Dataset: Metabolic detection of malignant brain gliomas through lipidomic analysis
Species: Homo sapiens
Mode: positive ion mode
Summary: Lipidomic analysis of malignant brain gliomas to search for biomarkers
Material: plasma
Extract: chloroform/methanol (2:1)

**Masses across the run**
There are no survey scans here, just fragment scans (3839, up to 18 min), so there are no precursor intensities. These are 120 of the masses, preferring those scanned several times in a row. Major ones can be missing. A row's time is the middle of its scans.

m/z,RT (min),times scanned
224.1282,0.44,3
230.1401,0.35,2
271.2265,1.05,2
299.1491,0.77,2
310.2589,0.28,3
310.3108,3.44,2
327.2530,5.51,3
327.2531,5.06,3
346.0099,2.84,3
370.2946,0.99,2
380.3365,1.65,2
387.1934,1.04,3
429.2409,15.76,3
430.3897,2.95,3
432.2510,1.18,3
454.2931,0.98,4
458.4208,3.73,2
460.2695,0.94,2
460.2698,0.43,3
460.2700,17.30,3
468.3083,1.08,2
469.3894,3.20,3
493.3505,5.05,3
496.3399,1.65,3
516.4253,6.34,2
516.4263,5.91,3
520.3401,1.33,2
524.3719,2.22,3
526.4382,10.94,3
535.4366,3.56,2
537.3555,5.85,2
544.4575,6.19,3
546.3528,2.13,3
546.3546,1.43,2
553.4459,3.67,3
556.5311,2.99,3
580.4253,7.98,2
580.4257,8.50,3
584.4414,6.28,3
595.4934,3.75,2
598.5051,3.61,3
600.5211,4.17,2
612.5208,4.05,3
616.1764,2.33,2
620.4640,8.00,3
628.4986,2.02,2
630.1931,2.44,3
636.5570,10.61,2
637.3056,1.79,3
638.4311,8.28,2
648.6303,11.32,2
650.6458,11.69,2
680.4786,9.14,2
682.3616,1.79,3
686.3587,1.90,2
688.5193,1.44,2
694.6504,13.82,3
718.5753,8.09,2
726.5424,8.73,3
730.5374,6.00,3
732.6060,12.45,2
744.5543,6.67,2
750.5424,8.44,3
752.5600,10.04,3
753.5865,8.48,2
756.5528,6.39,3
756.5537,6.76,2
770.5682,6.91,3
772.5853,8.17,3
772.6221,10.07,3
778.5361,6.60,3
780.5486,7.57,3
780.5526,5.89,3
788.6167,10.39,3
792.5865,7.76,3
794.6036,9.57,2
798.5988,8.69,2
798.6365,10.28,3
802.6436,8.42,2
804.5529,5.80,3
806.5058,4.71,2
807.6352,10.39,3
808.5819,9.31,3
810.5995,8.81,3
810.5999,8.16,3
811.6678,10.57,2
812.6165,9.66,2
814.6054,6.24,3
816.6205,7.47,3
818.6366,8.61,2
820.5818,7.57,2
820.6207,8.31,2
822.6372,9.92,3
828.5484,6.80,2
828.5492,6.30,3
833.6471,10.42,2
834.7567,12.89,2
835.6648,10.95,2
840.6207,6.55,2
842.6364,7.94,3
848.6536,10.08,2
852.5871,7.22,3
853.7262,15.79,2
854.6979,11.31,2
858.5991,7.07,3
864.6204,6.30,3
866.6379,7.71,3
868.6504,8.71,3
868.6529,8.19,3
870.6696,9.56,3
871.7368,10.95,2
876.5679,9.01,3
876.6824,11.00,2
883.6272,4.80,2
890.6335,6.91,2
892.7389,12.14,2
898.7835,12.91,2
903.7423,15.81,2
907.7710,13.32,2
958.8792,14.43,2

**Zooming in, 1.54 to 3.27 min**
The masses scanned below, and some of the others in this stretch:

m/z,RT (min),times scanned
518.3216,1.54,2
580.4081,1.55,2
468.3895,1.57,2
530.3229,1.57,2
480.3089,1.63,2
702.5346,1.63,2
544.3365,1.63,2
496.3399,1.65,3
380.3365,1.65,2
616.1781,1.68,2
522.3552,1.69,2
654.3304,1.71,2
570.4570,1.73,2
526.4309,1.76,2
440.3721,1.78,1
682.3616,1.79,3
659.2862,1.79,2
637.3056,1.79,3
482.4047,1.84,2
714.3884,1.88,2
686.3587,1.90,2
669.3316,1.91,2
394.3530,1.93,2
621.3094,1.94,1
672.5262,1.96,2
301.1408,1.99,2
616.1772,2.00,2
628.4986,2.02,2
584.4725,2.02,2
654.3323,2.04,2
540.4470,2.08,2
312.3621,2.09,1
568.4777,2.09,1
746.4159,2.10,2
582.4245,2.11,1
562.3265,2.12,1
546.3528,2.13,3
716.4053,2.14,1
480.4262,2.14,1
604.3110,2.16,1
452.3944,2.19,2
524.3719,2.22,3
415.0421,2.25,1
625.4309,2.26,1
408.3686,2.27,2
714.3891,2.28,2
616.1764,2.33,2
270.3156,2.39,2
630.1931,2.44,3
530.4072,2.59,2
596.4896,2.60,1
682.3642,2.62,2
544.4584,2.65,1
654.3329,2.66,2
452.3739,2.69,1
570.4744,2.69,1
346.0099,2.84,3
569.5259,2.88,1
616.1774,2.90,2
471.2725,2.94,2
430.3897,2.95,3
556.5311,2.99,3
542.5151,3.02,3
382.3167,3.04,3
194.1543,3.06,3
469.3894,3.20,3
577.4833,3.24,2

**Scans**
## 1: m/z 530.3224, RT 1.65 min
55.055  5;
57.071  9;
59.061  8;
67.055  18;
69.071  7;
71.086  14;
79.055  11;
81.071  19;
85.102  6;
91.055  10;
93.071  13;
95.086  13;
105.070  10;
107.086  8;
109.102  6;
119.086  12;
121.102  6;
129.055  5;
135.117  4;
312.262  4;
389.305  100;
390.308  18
Fragments are those of a lysophosphatidylethanolamine. Mass fits LPE 22:4, C27H48NO7P, as [M+H]+.
Assigned peaks: 55.055 C4H7+; 57.071 C4H9+; 67.055 C5H7+; 69.071 C5H9+; 71.086 C5H11+; 79.055 C6H7+; 81.071 C6H9+; 85.102 C6H13+; 91.055 C7H7+; 93.071 C7H9+; 95.086 C7H11+; 105.070 C8H9+; 107.086 C8H11+; 109.102 C8H13+; 119.086 C9H11+; 121.102 C9H13+; 129.055 C6H9O3+; 135.117 C10H15+; 389.305 C25H41O3+

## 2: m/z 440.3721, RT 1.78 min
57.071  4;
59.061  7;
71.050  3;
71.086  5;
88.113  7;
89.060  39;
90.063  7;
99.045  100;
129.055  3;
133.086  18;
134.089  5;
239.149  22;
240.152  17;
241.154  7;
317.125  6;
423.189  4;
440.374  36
A weak lead: CAR 19:1, C26H50NO4, [M]+. Estimated probability 0.68.
Assigned peaks: 57.071 C4H9+; 71.086 C5H11+; 88.113 C5H14N+; 99.045 C5H7O2+; 440.374 C26H50NO4+ (precursor)

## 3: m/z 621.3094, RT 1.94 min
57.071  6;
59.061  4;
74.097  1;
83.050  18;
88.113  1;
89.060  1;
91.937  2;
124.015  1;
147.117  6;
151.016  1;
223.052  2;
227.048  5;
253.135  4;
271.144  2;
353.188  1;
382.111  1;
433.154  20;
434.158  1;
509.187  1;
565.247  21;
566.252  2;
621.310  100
Tentative composition C33H51O7P2+. Estimated probability 0.58.
Assigned peaks: 57.071 C4H9+; 83.050 C5H7O+; 147.117 C11H15+; 151.016 C4H8O4P+; 227.048 C10H12O4P+; 353.188 C19H30O4P+; 433.154 C19H31O7P2+; 509.187 C25H35O7P2+; 565.247 C29H43O7P2+; 621.310 C33H51O7P2+ (precursor)

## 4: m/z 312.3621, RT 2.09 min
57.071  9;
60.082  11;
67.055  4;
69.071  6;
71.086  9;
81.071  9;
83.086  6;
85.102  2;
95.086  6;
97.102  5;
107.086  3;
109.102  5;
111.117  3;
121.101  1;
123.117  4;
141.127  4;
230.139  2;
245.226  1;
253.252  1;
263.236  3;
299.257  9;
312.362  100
The ion is C21H46N+. This scan alone may not settle the call.

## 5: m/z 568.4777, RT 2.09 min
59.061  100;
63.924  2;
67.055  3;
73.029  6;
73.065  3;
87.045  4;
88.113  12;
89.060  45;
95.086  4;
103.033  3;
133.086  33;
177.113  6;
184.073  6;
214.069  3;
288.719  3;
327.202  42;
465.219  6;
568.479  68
Ion C30H66NO8+, likely [M+NH4]+ of C30H62O8; structure open. This scan alone may not settle the call. Estimated probability 0.70.
Assigned peaks: 73.029 C3H5O2+; 95.086 C7H11+; 327.202 C14H31O8+; 568.479 C30H66NO8+ (precursor)
Possible structures for C30H62O8 [M+NH4]+ (probability): 27% CCCCCCCCCCCCCCCCOCCOCCOCCOCCOCCOCCOCCO; 73% none of these

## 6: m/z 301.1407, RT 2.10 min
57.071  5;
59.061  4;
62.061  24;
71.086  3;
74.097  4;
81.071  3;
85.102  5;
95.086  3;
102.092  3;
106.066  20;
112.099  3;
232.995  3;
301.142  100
Low-mass fragments fit 106.066 C7H8N+, 95.086 C7H11+, 85.102 C6H13+, 81.071 C6H9+, 74.097 C4H12N+, 71.086 C5H11+, 62.061 C2H8NO+, 59.061 C2H7N2+, 57.071 C4H9+. Tentative formulas, best first: C14H25N2OS2+ 0.21; C14H17N6O2+ 0.13; C13H21N2O6+ 0.11.

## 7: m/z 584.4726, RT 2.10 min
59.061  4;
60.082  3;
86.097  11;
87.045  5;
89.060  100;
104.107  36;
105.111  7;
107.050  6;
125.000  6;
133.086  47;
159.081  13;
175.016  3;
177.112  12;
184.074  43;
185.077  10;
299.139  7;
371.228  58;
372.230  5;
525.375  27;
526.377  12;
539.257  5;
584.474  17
Low-mass fragments fit 104.107 C5H14NO+, 89.060 C4H9O2+, 87.045 C4H7O2+, 86.097 C5H12N+.

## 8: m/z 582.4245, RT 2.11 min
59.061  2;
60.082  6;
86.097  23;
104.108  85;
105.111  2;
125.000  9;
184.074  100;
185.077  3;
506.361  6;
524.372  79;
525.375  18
Low-mass fragments fit 104.108 C5H14NO+, 86.097 C5H12N+, 60.082 C3H10N+.

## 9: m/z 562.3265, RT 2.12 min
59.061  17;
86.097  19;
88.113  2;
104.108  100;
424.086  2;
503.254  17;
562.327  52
A weak lead: LPC 18:0, C26H54NO7P, [M+K]+. Estimated probability 0.56.
Assigned peaks: 86.097 C5H12N+; 104.108 C5H14NO+; 503.254 C23H45KO7P+; 562.327 C26H54KNO7P+ (precursor)

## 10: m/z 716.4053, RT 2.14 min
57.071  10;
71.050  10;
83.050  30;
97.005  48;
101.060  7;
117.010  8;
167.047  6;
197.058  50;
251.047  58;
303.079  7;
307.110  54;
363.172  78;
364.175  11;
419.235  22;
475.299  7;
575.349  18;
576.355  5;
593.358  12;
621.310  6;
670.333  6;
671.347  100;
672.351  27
Mass differences fit C2H7N to 671.347. Low-mass fragments fit 57.071 C4H9+.

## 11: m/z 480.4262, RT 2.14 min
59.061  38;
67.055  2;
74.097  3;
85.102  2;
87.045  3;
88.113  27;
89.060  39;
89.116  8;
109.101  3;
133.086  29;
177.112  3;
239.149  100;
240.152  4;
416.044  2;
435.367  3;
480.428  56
Tentative composition C26H58NO6+. Estimated probability 0.80.
Assigned peaks: 239.149 C10H23O6+; 480.428 C26H58NO6+ (precursor)

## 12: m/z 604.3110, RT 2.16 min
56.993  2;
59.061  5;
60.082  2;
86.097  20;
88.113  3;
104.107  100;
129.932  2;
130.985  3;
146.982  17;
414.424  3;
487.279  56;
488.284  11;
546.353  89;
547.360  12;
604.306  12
Low-mass fragments fit 104.107 C5H14NO+, 86.097 C5H12N+, 59.061 C2H7N2+.

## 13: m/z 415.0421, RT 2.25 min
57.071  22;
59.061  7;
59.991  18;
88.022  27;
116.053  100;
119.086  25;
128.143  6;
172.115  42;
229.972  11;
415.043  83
Low-mass fragments fit 128.143 C8H18N+, 119.086 C9H11+, 59.061 C2H7N2+, 57.071 C4H9+.

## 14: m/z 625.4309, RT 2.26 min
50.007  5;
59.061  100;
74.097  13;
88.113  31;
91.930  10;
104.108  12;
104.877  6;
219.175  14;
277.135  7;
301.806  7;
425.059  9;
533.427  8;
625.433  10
Low-mass fragments fit 104.108 C5H14NO+, 88.113 C5H14N+, 74.097 C4H12N+, 59.061 C2H7N2+.

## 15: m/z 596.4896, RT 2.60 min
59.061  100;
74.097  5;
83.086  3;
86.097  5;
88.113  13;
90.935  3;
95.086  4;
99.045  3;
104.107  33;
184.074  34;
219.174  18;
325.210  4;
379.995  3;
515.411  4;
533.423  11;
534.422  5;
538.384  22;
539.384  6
Low-mass fragments fit 104.107 C5H14NO+, 88.113 C5H14N+, 74.097 C4H12N+, 59.061 C2H7N2+.

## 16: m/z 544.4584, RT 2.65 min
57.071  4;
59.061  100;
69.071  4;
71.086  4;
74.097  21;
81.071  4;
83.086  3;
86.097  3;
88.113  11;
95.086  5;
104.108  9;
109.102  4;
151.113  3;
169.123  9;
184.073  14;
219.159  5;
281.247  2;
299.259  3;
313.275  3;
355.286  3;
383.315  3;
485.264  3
Low-mass fragments fit 104.108 C5H14NO+, 88.113 C5H14N+, 74.097 C4H12N+, 59.061 C2H7N2+.

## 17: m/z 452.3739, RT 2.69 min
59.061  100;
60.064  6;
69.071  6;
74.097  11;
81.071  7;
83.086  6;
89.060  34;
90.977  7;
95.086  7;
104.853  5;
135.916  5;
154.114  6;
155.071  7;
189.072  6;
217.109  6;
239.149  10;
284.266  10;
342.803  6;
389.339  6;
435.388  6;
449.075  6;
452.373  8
Low-mass fragments fit 95.086 C7H11+, 89.060 C4H9O2+, 83.086 C6H11+, 81.071 C6H9+, 74.097 C4H12N+, 69.071 C5H9+, 59.061 C2H7N2+.

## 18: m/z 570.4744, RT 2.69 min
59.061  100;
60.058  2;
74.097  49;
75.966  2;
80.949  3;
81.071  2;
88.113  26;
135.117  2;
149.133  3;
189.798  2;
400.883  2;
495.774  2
Low-mass fragments fit 88.113 C5H14N+, 74.097 C4H12N+, 59.061 C2H7N2+.

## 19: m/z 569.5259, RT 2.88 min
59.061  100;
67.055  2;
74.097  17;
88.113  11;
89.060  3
Tentative composition C34H69N2O4+. This ion alone may not settle the call. Estimated probability 0.78.
Assigned peaks: 59.061 C2H7N2+; 74.097 C4H12N+; 88.113 C5H14N+

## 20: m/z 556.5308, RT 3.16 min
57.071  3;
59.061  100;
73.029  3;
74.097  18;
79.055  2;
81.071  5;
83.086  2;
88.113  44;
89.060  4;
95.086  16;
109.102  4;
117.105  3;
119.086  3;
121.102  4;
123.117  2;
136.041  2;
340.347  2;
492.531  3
Low-mass fragments fit 95.086 C7H11+, 88.113 C5H14N+, 81.071 C6H9+, 74.097 C4H12N+, 59.061 C2H7N2+.

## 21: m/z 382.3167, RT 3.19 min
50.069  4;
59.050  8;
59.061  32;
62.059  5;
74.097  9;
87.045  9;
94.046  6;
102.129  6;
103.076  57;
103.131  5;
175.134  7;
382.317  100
Low-mass fragments fit 102.129 C6H16N+, 87.045 C4H7O2+, 74.097 C4H12N+, 59.061 C2H7N2+, 59.050 C3H7O+.

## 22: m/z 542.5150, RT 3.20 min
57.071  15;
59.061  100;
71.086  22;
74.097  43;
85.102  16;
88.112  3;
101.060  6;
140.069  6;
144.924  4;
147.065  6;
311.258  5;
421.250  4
Low-mass fragments fit 85.102 C6H13+, 74.097 C4H12N+, 71.086 C5H11+, 59.061 C2H7N2+, 57.071 C4H9+.

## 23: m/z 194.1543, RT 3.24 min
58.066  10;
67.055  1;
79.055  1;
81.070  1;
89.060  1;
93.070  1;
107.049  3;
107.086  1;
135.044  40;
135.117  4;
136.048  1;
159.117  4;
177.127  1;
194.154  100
Ion C12H20NO+, likely [M+H]+ of C12H19NO; structure open.

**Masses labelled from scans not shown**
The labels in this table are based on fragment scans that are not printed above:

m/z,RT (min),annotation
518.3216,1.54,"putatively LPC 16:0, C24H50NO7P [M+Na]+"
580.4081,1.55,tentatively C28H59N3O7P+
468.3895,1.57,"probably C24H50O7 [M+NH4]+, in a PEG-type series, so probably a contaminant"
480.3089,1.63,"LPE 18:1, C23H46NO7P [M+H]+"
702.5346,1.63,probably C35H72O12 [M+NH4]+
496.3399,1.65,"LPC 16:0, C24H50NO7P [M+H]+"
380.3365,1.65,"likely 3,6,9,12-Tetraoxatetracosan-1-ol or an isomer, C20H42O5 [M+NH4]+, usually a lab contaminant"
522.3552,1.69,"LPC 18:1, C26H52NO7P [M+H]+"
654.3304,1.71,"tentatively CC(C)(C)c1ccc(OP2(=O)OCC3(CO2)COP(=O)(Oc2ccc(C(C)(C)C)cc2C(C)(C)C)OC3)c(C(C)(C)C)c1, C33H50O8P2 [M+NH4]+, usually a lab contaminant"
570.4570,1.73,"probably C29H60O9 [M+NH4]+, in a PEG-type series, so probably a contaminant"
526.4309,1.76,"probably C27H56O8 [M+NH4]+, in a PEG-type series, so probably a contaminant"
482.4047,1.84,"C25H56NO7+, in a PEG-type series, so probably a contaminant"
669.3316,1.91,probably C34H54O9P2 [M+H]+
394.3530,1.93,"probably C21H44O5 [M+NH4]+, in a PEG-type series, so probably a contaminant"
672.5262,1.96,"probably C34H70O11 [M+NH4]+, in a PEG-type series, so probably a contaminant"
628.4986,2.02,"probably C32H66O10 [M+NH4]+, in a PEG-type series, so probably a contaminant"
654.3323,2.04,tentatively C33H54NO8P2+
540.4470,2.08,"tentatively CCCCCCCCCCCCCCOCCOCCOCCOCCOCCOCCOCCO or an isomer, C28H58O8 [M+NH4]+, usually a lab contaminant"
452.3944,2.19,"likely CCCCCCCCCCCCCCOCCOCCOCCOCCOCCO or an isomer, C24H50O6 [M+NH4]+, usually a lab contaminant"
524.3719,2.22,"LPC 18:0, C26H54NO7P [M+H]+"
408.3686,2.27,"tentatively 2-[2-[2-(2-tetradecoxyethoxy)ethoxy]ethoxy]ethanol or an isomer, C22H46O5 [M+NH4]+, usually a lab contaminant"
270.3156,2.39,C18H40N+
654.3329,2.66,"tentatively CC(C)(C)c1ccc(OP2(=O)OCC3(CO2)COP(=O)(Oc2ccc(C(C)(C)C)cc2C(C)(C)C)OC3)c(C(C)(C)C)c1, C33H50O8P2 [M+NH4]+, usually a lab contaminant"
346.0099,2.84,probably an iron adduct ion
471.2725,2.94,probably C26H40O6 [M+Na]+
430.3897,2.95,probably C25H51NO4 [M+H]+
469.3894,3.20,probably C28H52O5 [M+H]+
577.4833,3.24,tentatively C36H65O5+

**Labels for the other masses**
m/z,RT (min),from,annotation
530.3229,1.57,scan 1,"LPE 22:4, C27H48NO7P [M+H]+"
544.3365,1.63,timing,probably [M+Na]+ of the molecule that gives 522.3552 (LPC 18:1)
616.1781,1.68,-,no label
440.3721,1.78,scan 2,"tentatively CAR 19:1, C26H50NO4 [M]+"
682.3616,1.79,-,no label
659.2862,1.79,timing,"probably [M+Na]+ of the molecule that gives 654.3304 (C33H50O8P2), usually a lab contaminant"
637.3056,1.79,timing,"probably [M+H]+ of the molecule that gives 654.3304 (C33H50O8P2), usually a lab contaminant"
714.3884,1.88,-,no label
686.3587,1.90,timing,probably [M+NH4]+ of the molecule that gives 669.3316 (C34H54O9P2)
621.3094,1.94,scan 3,tentatively C33H51O7P2+
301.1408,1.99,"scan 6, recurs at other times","no label (perhaps background, or a peak's tail)"
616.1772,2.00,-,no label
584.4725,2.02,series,"likely a PEG-type polymer or detergent, one of a series 44.026 Da apart in neutral mass"
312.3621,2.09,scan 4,probably C21H46N+
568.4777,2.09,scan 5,probably C30H62O8 [M+NH4]+
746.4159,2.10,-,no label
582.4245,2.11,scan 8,no label
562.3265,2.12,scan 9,"tentatively LPC 18:0, C26H54NO7P [M+K]+"
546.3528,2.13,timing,probably [M+Na]+ of the molecule that gives 562.3265 (tentatively LPC 18:0)
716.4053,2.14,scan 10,no label
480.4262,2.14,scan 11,tentatively C26H58NO6+
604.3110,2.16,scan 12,no label
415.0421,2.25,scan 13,no label
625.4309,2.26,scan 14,no label
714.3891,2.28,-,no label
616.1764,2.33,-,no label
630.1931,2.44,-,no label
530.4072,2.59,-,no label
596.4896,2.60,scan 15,no label
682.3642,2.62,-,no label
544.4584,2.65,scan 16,no label
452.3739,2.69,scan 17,no label
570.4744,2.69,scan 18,no label
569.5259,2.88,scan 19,tentatively C34H69N2O4+
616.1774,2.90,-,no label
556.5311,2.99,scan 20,no label
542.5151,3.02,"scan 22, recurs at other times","no label (perhaps background, or a peak's tail)"
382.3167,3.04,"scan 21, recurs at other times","no label (perhaps background, or a peak's tail)"
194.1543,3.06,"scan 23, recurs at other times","probably C12H19NO [M+H]+ (perhaps background, or a peak's tail)"

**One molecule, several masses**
- At 1.69 min, 2 masses probably come from one molecule, LPC 18:1 (C26H52NO7P): 522.3552 [M+H]+ and 544.3365 [M+Na]+.
- At 1.71 min, 3 masses probably come from one molecule, tentatively CC(C)(C)c1ccc(OP2(=O)OCC3(CO2)COP(=O)(Oc2ccc(C(C)(C)C)cc2C(C)(C)C)OC3)c(C(C)(C)C)c1 (C33H50O8P2), usually a lab contaminant: 654.3304 [M+NH4]+, 637.3056 [M+H]+ and 659.2862 [M+Na]+.
- At 1.91 min, 2 masses probably come from one molecule, C34H54O9P2: 669.3316 [M+H]+ and 686.3587 [M+NH4]+.
- At 2.12 min, 2 masses probably come from one molecule, tentatively LPC 18:0 (C26H54NO7P): 562.3265 [M+K]+ and 546.3528 [M+Na]+.